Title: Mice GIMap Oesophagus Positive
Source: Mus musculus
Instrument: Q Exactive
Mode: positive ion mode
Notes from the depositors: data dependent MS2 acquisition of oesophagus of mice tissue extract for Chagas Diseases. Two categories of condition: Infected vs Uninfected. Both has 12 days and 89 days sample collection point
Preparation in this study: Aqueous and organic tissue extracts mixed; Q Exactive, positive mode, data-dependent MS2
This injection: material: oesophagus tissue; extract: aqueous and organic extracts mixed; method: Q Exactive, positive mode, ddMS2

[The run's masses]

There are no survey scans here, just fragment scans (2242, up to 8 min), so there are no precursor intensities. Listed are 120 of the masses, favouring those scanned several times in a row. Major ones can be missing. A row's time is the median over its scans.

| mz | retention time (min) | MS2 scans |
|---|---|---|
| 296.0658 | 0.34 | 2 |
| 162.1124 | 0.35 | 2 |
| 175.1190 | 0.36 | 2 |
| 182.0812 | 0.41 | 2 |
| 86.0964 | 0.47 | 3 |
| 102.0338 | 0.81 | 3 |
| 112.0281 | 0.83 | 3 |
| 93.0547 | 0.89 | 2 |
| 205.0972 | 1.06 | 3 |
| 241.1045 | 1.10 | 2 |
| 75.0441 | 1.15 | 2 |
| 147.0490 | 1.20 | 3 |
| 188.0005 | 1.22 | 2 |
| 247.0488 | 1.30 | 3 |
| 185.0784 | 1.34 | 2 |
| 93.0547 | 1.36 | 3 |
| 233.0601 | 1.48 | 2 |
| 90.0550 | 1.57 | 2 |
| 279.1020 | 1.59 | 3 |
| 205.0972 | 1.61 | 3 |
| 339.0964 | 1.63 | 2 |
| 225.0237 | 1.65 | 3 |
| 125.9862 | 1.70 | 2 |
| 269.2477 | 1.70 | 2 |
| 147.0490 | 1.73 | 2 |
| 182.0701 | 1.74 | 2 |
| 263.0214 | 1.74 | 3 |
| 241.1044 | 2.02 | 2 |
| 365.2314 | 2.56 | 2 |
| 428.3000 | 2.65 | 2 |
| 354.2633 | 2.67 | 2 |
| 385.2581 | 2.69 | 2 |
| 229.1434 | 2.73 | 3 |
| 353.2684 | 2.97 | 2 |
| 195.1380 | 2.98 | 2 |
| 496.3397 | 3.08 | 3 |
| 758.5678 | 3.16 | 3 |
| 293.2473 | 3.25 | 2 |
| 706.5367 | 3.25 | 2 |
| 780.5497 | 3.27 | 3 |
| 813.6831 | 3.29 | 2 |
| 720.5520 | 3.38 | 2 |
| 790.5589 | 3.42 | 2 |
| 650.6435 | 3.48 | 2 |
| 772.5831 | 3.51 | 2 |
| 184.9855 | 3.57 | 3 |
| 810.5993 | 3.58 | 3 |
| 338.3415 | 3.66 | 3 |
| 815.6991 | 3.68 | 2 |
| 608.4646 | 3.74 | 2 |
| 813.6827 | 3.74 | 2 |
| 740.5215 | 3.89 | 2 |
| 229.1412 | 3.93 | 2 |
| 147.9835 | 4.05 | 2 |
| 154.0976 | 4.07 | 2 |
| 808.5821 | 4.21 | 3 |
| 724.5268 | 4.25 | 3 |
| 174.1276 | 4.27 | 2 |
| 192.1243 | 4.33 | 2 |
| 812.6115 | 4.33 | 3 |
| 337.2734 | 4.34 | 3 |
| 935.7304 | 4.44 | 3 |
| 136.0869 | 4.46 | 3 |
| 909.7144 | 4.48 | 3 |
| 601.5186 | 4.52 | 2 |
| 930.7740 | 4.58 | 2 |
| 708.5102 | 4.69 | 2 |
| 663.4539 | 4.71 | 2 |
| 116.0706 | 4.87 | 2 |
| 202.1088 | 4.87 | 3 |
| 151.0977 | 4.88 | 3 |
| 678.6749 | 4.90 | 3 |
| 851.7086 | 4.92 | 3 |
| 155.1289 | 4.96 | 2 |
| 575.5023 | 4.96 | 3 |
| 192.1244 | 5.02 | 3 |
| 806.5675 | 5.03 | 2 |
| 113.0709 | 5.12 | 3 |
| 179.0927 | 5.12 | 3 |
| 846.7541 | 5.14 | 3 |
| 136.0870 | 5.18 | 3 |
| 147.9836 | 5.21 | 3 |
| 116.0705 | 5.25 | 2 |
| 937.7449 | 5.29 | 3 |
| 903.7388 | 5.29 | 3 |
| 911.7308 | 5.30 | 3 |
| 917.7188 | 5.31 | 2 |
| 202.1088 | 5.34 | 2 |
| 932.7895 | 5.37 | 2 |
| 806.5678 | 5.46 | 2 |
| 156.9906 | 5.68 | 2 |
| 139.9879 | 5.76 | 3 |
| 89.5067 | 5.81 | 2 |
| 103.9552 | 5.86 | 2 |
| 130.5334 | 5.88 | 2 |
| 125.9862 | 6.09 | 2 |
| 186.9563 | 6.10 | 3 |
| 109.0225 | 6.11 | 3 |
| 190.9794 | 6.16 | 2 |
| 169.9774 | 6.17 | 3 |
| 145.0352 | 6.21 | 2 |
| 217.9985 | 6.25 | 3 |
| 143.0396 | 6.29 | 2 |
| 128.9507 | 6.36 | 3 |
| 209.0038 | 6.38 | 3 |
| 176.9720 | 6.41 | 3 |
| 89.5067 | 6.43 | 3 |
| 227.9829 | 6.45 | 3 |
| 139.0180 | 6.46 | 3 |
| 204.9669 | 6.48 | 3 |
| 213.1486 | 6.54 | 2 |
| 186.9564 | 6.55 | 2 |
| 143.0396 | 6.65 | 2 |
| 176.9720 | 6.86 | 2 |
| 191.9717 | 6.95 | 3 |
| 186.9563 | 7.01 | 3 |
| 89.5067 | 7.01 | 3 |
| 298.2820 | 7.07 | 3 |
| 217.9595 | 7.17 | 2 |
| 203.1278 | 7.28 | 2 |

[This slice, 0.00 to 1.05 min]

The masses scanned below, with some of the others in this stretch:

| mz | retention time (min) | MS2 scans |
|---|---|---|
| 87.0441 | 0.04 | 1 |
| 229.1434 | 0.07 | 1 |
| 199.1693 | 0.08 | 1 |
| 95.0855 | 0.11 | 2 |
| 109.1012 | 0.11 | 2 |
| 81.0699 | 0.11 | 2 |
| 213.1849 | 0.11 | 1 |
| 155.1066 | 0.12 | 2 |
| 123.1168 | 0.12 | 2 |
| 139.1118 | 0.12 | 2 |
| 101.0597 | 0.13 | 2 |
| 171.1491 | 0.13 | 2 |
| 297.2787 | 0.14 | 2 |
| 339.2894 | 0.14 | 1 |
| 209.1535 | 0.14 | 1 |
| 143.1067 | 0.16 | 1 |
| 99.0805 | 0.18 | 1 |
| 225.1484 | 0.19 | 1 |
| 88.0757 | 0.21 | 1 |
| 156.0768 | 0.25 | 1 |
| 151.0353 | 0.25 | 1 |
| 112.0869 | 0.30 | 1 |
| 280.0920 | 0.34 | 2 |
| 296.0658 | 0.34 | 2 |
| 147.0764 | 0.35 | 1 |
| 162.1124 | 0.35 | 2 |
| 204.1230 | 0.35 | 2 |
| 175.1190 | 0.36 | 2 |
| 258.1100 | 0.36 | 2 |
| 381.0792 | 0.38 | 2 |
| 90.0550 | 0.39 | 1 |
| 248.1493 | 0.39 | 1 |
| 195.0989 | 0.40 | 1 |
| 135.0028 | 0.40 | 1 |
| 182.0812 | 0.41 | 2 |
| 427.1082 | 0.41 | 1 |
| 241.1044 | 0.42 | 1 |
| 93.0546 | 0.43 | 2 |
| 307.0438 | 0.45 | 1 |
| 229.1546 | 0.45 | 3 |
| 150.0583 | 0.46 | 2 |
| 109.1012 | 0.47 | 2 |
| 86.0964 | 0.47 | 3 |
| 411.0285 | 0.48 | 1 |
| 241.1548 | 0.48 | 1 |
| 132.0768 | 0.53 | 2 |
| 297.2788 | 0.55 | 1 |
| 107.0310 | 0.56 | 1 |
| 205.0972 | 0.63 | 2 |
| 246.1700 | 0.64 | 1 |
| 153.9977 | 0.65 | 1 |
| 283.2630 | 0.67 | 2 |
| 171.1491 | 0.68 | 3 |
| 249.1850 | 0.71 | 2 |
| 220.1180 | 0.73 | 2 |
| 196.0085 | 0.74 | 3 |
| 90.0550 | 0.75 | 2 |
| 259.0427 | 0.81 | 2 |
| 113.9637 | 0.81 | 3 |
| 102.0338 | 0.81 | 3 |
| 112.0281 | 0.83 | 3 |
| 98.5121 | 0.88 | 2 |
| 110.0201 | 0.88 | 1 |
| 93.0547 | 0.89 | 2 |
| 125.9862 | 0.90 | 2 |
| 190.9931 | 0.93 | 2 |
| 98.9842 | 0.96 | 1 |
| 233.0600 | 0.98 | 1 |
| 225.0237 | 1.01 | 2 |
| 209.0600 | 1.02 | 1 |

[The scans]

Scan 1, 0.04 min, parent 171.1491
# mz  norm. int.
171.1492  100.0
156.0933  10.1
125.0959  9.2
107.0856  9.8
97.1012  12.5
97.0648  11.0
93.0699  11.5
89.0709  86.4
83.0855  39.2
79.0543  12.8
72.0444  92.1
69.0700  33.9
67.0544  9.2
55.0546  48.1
Tentatively 3-Cyclohexyl-1,1-dimethylurea, CN(C)C(=O)NC1CCCCC1 (C9H18N2O, [M+H]+).
Assigned peaks:
  55.0546 C4H7+
  67.0544 C5H7+
  69.0700 C5H9+
  72.0444 C3H6NO+ (loss of C6H13N)
  79.0543 C6H7+
  83.0855 C6H11+ (loss of C3H8N2O)
  89.0709 C3H9N2O+ (loss of C6H10)
  93.0699 C7H9+
  97.0648 C6H9O+ (loss of C3H10N2)
  97.1012 C7H13+ (loss of C2H6N2O)
  107.0856 C8H11+
  125.0959 C8H13O+ (loss of CH6N2)
  171.1492 precursor
Possible structures for C9H18N2O [M+H]+ (probability):
  3-Cyclohexyl-1,1-dimethylurea, CN(C)C(=O)NC1CCCCC1 55%
  something else 45%

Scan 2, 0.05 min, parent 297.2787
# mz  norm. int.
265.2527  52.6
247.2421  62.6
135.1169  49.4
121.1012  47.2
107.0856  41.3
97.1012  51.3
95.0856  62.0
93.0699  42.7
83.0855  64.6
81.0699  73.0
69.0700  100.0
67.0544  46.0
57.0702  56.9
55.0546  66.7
Tentatively the lipid FA 18:1 methyl ester (C19H36O2, [M+H]+).
Assigned peaks:
  55.0546 C4H7+
  57.0702 C4H9+
  67.0544 C5H7+
  69.0700 C5H9+
  81.0699 C6H9+
  83.0855 C6H11+
  93.0699 C7H9+
  95.0856 C7H11+
  97.1012 C7H13+
  107.0856 C8H11+
  121.1012 C9H13+
  135.1169 C10H15+
  247.2421 C18H31+
  265.2527 C18H33O+ (loss of CH4O)

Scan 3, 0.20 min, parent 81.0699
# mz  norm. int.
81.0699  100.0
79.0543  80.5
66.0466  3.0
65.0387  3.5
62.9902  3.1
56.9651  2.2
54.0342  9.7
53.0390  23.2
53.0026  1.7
Ion formula C6H9+; adduct and structure open.

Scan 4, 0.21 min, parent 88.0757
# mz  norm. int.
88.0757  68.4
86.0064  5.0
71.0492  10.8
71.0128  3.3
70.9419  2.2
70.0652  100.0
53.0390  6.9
Likely formula C4H9NO ([M+H]+, ion C4H10NO+). A better scan would help confirm this.
Assigned peaks:
  53.0390 C4H5+ (loss of H2O + NH3)
  70.0652 C4H8N+ (loss of H2O)
  71.0492 C4H7O+ (loss of NH3)
  88.0757 precursor
Possible structures for C4H9NO [M+H]+ (probability):
  2-(1-Aziridinyl)ethanol, OCCN1CC1 8%
  pyrrolidin-3-ol, OC1CCNC1 4%
  something else 88%

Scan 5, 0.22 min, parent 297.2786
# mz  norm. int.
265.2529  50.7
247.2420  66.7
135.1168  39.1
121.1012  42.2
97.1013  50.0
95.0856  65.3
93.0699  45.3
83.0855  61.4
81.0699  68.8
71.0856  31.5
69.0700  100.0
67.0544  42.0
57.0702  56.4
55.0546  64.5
Tentatively the lipid FA 18:1 methyl ester (C19H36O2, [M+H]+).
Assigned peaks:
  55.0546 C4H7+
  57.0702 C4H9+
  67.0544 C5H7+
  69.0700 C5H9+
  71.0856 C5H11+
  81.0699 C6H9+
  83.0855 C6H11+
  93.0699 C7H9+
  95.0856 C7H11+
  97.1013 C7H13+
  121.1012 C9H13+
  135.1168 C10H15+
  247.2420 C18H31+
  265.2529 C18H33O+ (loss of CH4O)

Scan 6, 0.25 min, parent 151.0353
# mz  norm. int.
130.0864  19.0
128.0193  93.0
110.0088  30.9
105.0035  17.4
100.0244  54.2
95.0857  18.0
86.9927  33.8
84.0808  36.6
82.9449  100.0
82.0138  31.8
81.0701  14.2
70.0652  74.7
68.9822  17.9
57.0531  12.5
No annotation.

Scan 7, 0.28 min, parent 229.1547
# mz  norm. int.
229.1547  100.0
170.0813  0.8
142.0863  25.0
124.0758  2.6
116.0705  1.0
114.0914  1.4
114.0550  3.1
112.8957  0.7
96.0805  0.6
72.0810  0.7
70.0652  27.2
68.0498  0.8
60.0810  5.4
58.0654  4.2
[M]+ of C11H21N2O3, probably Tmap, CC(C(=O)N1CCCC1C(=O)[O-])[N+](C)(C)C. Likely class: Carboxylic acids and derivatives.
Assigned peaks:
  58.0654 C3H8N+
  60.0810 C3H10N+ protonated trimethylamine
  70.0652 C4H8N+ pyrrolinium (proline/pyrrolidine immonium)
  114.0550 C5H8NO2+
  114.0914 C6H12NO+
  124.0758 C7H10NO+
  142.0863 C7H12NO2+ (loss of C4H9NO)
  229.1547 precursor
Possible structures for C11H20N2O3 [M]+ (probability):
  Tmap, CC(C(=O)N1CCCC1C(=O)[O-])[N+](C)(C)C 70%
  something else 30%

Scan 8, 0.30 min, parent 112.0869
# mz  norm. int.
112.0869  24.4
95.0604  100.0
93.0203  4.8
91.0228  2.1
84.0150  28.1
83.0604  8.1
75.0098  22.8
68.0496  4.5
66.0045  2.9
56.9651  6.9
Tentatively Histamine, NCCc1c[nH]cn1 (C5H9N3, [M+H]+). This spectrum alone may not be enough to confirm it.
Assigned peaks:
  68.0496 C4H6N+ (loss of CH4N2)
  83.0604 C4H7N2+ (loss of CH3N)
  95.0604 C5H7N2+ (loss of NH3)
  112.0869 precursor
Possible structures for C5H9N3 [M+H]+ (probability):
  Histamine, NCCc1c[nH]cn1 68%
  something else 32%

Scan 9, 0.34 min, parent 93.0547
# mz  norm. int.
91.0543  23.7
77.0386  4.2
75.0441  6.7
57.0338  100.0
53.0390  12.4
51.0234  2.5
Tentatively Glycerol, OCC(O)CO (C3H8O3, [M+H]+). Likely class: Organooxygen compounds.
Assigned peaks:
  57.0338 C3H5O+ (loss of 2 H2O)
  75.0441 C3H7O2+ (loss of H2O)
Possible structures for C3H8O3 [M+H]+ (probability):
  Glycerol, OCC(O)CO 70%
  something else 30%

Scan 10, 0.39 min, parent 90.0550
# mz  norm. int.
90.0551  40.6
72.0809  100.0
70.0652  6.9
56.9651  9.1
Ion formula C3H8NO2+; adduct and structure open. May be an in-source fragment. Some main peaks are unassigned, so the spectrum may be mixed.

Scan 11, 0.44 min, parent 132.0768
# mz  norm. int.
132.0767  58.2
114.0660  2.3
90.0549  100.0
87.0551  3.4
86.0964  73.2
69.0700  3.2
[M+H]+ of C4H9N3O2, probably Creatine, CN(CC(=O)O)C(=N)N.
Assigned peaks:
  90.0549 C3H8NO2+ (loss of CH2N2)
  132.0767 precursor
Possible structures for C4H9N3O2 [M+H]+ (probability):
  Creatine, CN(CC(=O)O)C(=N)N 88%
  something else 12%

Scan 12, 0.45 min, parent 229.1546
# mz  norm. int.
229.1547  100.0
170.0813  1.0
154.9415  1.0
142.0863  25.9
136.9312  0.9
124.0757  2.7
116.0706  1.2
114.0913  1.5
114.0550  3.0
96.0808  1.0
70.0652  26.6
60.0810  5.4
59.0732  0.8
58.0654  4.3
Tentatively Tmap, CC(C(=O)N1CCCC1C(=O)[O-])[N+](C)(C)C (C11H21N2O3, [M]+).
Assigned peaks:
  58.0654 C3H8N+
  60.0810 C3H10N+
  70.0652 C4H8N+
  114.0550 C5H8NO2+
  114.0913 C6H12NO+
  116.0706 C5H10NO2+
  124.0757 C7H10NO+
  142.0863 C7H12NO2+ (loss of C4H9NO)
  229.1547 precursor
Possible structures for C11H20N2O3 [M]+ (probability):
  Tmap, CC(C(=O)N1CCCC1C(=O)[O-])[N+](C)(C)C 70%
  something else 30%

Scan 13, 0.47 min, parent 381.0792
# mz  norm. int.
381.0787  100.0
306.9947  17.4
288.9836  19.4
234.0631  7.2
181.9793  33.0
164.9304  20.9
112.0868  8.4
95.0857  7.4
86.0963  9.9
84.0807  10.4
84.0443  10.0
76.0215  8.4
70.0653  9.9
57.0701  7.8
Reads as inorganic or metal-containing ion. A better scan would help confirm this.

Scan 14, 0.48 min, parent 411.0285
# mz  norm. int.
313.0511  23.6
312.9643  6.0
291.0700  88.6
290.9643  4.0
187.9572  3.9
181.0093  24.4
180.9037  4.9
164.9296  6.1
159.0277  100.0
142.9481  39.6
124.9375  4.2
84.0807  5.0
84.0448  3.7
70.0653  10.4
Losses from the precursor: H3PO4 to 313.0511. By mass alone: 84.0807 C5H10N+, 70.0653 C4H8N+.

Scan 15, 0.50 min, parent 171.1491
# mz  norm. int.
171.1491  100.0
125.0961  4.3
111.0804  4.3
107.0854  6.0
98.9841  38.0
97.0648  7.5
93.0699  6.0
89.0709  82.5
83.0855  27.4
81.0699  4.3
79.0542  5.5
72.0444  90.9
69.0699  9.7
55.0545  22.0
Tentatively 3-Cyclohexyl-1,1-dimethylurea, CN(C)C(=O)NC1CCCCC1 (C9H18N2O, [M+H]+).
Assigned peaks:
  55.0545 C4H7+
  69.0699 C5H9+
  72.0444 C3H6NO+ (loss of C6H13N)
  79.0542 C6H7+
  81.0699 C6H9+ (loss of C3H10N2O)
  83.0855 C6H11+ (loss of C3H8N2O)
  89.0709 C3H9N2O+ (loss of C6H10)
  93.0699 C7H9+
  97.0648 C6H9O+ (loss of C3H10N2)
  107.0854 C8H11+
  111.0804 C7H11O+ (loss of C2H8N2)
  125.0961 C8H13O+ (loss of CH6N2)
  171.1491 precursor
Possible structures for C9H18N2O [M+H]+ (probability):
  3-Cyclohexyl-1,1-dimethylurea, CN(C)C(=O)NC1CCCCC1 61%
  something else 39%

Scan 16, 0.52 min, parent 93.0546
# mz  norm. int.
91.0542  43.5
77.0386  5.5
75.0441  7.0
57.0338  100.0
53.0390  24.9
[M+H]+ of C3H8O3, probably Glycerol, OCC(O)CO. Likely class: Organooxygen compounds.
Assigned peaks:
  57.0338 C3H5O+ (loss of 2 H2O)
  75.0441 C3H7O2+ (loss of H2O)
Possible structures for C3H8O3 [M+H]+ (probability):
  Glycerol, OCC(O)CO 70%
  something else 30%

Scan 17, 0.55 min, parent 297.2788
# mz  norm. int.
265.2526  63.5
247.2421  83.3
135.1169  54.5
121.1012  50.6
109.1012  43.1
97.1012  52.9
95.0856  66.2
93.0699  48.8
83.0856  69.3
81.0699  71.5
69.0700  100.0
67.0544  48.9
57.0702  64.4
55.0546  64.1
Tentatively the lipid FA 18:1 methyl ester (C19H36O2, [M+H]+).
Assigned peaks:
  55.0546 C4H7+
  57.0702 C4H9+
  67.0544 C5H7+
  69.0700 C5H9+
  81.0699 C6H9+
  83.0856 C6H11+
  93.0699 C7H9+
  95.0856 C7H11+
  97.1012 C7H13+
  109.1012 C8H13+
  121.1012 C9H13+
  135.1169 C10H15+
  247.2421 C18H31+
  265.2526 C18H33O+ (loss of CH4O)

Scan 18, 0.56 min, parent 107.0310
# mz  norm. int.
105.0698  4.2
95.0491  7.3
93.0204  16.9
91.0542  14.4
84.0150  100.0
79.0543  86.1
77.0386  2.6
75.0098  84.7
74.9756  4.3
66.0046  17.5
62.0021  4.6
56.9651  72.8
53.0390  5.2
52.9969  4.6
Not annotated.

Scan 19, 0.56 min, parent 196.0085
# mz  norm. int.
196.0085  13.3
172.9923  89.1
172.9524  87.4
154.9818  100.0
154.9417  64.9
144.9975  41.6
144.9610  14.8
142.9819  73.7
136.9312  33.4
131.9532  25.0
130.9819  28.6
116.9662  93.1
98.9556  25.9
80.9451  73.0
Reads as inorganic or metal-containing ion.

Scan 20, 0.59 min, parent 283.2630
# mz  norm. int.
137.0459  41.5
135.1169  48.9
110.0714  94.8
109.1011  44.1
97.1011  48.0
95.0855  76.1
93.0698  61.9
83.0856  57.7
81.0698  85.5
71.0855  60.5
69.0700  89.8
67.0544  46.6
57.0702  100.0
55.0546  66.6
By mass alone: 109.1011 C8H13+, 97.1011 C7H13+, 95.0855 C7H11+, 83.0856 C6H11+, 81.0698 C6H9+, 71.0855 C5H11+, 69.0700 C5H9+, 67.0544 C5H7+, 57.0702 C4H9+, 55.0546 C4H7+.

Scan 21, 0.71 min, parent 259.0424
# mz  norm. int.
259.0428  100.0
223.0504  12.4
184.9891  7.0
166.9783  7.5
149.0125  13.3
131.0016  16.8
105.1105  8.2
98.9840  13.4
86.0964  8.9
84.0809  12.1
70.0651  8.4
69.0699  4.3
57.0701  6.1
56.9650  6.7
By mass alone: 57.0701 C4H9+.

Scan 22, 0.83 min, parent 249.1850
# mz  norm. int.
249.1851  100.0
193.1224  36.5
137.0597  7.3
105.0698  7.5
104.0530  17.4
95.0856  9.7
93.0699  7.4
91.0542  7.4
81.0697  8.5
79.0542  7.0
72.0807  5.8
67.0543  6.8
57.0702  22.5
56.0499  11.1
Ion formula probably C16H25O2+.
Assigned peaks:
  57.0702 C4H9+
  67.0543 C5H7+
  79.0542 C6H7+
  81.0697 C6H9+
  91.0542 C7H7+
  93.0699 C7H9+
  95.0856 C7H11+
  105.0698 C8H9+
  137.0597 C8H9O2+
  193.1224 C12H17O2+ (loss of C4H8)
  249.1851 precursor

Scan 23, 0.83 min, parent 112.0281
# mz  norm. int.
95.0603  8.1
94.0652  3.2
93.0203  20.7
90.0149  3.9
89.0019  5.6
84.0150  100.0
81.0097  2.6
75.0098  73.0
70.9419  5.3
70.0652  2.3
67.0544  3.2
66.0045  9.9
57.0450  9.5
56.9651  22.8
Unknown.

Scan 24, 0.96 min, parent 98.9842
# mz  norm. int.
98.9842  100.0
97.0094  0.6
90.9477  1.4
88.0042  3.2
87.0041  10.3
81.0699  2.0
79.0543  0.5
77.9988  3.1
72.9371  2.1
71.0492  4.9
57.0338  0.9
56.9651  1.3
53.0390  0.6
Unknown.

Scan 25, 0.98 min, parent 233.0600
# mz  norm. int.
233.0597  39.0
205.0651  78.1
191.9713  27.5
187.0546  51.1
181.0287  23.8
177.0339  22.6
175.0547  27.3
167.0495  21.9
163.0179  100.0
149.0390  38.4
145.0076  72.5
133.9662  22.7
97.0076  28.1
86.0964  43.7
Losses from the precursor: CO to 205.0651, CH2O2 to 187.0546. By mass alone: 86.0964 C5H12N+. Commonly read as 86.0964 (leucine or isoleucine immonium), though other structures fit.

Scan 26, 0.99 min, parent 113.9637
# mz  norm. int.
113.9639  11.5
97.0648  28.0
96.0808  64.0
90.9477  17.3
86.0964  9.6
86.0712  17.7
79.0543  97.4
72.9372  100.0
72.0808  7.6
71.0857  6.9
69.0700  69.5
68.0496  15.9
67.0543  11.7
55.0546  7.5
Probably not a sample metabolite as such: iron adduct ion, FeC2H4NO+.

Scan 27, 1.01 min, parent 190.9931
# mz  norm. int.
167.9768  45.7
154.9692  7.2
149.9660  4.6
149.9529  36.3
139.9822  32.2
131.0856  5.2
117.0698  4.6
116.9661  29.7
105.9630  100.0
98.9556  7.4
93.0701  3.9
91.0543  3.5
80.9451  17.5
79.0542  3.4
Reads as inorganic or metal-containing ion.

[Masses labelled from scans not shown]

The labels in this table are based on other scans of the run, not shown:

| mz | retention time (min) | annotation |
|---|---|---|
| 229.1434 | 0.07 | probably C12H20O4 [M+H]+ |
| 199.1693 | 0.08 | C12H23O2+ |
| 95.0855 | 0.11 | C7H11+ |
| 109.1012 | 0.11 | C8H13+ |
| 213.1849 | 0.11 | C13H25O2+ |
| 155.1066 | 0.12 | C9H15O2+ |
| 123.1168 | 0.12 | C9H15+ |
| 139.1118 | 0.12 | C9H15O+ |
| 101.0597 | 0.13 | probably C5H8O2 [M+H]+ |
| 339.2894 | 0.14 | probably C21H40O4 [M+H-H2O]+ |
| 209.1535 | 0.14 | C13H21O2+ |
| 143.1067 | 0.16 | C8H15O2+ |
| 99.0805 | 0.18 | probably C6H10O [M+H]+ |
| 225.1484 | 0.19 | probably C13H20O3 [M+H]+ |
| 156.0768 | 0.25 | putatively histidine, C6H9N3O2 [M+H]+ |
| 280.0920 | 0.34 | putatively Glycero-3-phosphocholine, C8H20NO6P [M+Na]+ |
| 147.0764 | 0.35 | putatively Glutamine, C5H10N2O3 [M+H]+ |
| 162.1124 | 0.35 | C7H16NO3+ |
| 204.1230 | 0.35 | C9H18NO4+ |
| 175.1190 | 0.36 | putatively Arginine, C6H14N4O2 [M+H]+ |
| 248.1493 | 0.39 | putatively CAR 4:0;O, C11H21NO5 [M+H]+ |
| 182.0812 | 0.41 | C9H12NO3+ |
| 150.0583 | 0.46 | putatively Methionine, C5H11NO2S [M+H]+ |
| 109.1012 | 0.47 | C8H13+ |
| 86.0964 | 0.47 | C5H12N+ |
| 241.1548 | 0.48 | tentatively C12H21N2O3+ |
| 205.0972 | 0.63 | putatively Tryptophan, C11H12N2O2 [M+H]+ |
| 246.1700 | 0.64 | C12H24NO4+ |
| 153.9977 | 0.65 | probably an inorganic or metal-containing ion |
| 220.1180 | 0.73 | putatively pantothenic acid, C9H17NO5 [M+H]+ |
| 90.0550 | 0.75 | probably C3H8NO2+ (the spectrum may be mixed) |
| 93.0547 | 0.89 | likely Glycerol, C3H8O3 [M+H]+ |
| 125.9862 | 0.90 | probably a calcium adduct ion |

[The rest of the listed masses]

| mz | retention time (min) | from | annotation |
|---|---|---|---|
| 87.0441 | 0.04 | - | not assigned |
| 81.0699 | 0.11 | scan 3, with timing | probably [M+H-H2O]+ of the molecule that gives 99.0805 (C6H10O) |
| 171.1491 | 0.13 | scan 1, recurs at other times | tentatively 3-Cyclohexyl-1,1-dimethylurea, C9H18N2O [M+H]+ (perhaps background, or a peak's tail) |
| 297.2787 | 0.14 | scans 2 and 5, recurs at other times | tentatively FA 18:1 methyl ester, C19H36O2 [M+H]+ (perhaps background, or a peak's tail) |
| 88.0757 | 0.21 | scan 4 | probably C4H9NO [M+H]+ |
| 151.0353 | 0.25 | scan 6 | not assigned |
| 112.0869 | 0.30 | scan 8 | tentatively Histamine, C5H9N3 [M+H]+ |
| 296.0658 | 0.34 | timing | probably [M+K]+ of the molecule that gives 280.0920 (putatively Glycero-3-phosphocholine) |
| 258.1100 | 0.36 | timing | probably [M+H]+ of the molecule that gives 280.0920 (putatively Glycero-3-phosphocholine) |
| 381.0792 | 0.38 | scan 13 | probably an inorganic or metal-containing ion |
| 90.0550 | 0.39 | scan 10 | probably C3H8NO2+ (the spectrum may be mixed) |
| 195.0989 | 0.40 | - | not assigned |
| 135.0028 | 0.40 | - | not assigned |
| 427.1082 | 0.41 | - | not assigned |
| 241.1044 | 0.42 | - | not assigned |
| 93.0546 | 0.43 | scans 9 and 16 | likely Glycerol, C3H8O3 [M+H]+ |
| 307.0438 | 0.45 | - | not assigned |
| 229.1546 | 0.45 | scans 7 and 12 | likely Tmap, C11H21N2O3 [M]+ |
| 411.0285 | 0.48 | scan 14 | not assigned |
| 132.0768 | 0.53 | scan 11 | likely Creatine, C4H9N3O2 [M+H]+ |
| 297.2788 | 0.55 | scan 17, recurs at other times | tentatively FA 18:1 methyl ester, C19H36O2 [M+H]+ (perhaps background, or a peak's tail) |
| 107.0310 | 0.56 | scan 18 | not assigned |
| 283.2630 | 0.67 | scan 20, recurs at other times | not assigned (perhaps background, or a peak's tail) |
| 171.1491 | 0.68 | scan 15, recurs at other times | tentatively 3-Cyclohexyl-1,1-dimethylurea, C9H18N2O [M+H]+ (perhaps background, or a peak's tail) |
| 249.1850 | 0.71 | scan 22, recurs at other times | tentatively C16H25O2+ (perhaps background, or a peak's tail) |
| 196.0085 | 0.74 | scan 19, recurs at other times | probably an inorganic or metal-containing ion (perhaps background, or a peak's tail) |
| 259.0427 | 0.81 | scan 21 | not assigned |
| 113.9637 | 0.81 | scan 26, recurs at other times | probably an iron adduct ion (perhaps background, or a peak's tail) |
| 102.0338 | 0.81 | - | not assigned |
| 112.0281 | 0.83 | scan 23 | not assigned |
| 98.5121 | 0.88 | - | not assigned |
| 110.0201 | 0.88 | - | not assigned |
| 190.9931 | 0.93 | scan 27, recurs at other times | probably an inorganic or metal-containing ion (perhaps background, or a peak's tail) |
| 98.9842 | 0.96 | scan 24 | not assigned |
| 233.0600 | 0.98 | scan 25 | not assigned |
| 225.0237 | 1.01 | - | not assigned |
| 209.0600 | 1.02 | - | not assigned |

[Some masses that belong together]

- At 0.18 min, 2 masses probably come from one molecule, C6H10O: 99.0805 [M+H]+ and 81.0699 [M+H-H2O]+.
- At 0.34 min, 3 masses probably come from one molecule, putatively Glycero-3-phosphocholine (C8H20NO6P): 280.0920 [M+Na]+, 258.1100 [M+H]+ and 296.0658 [M+K]+.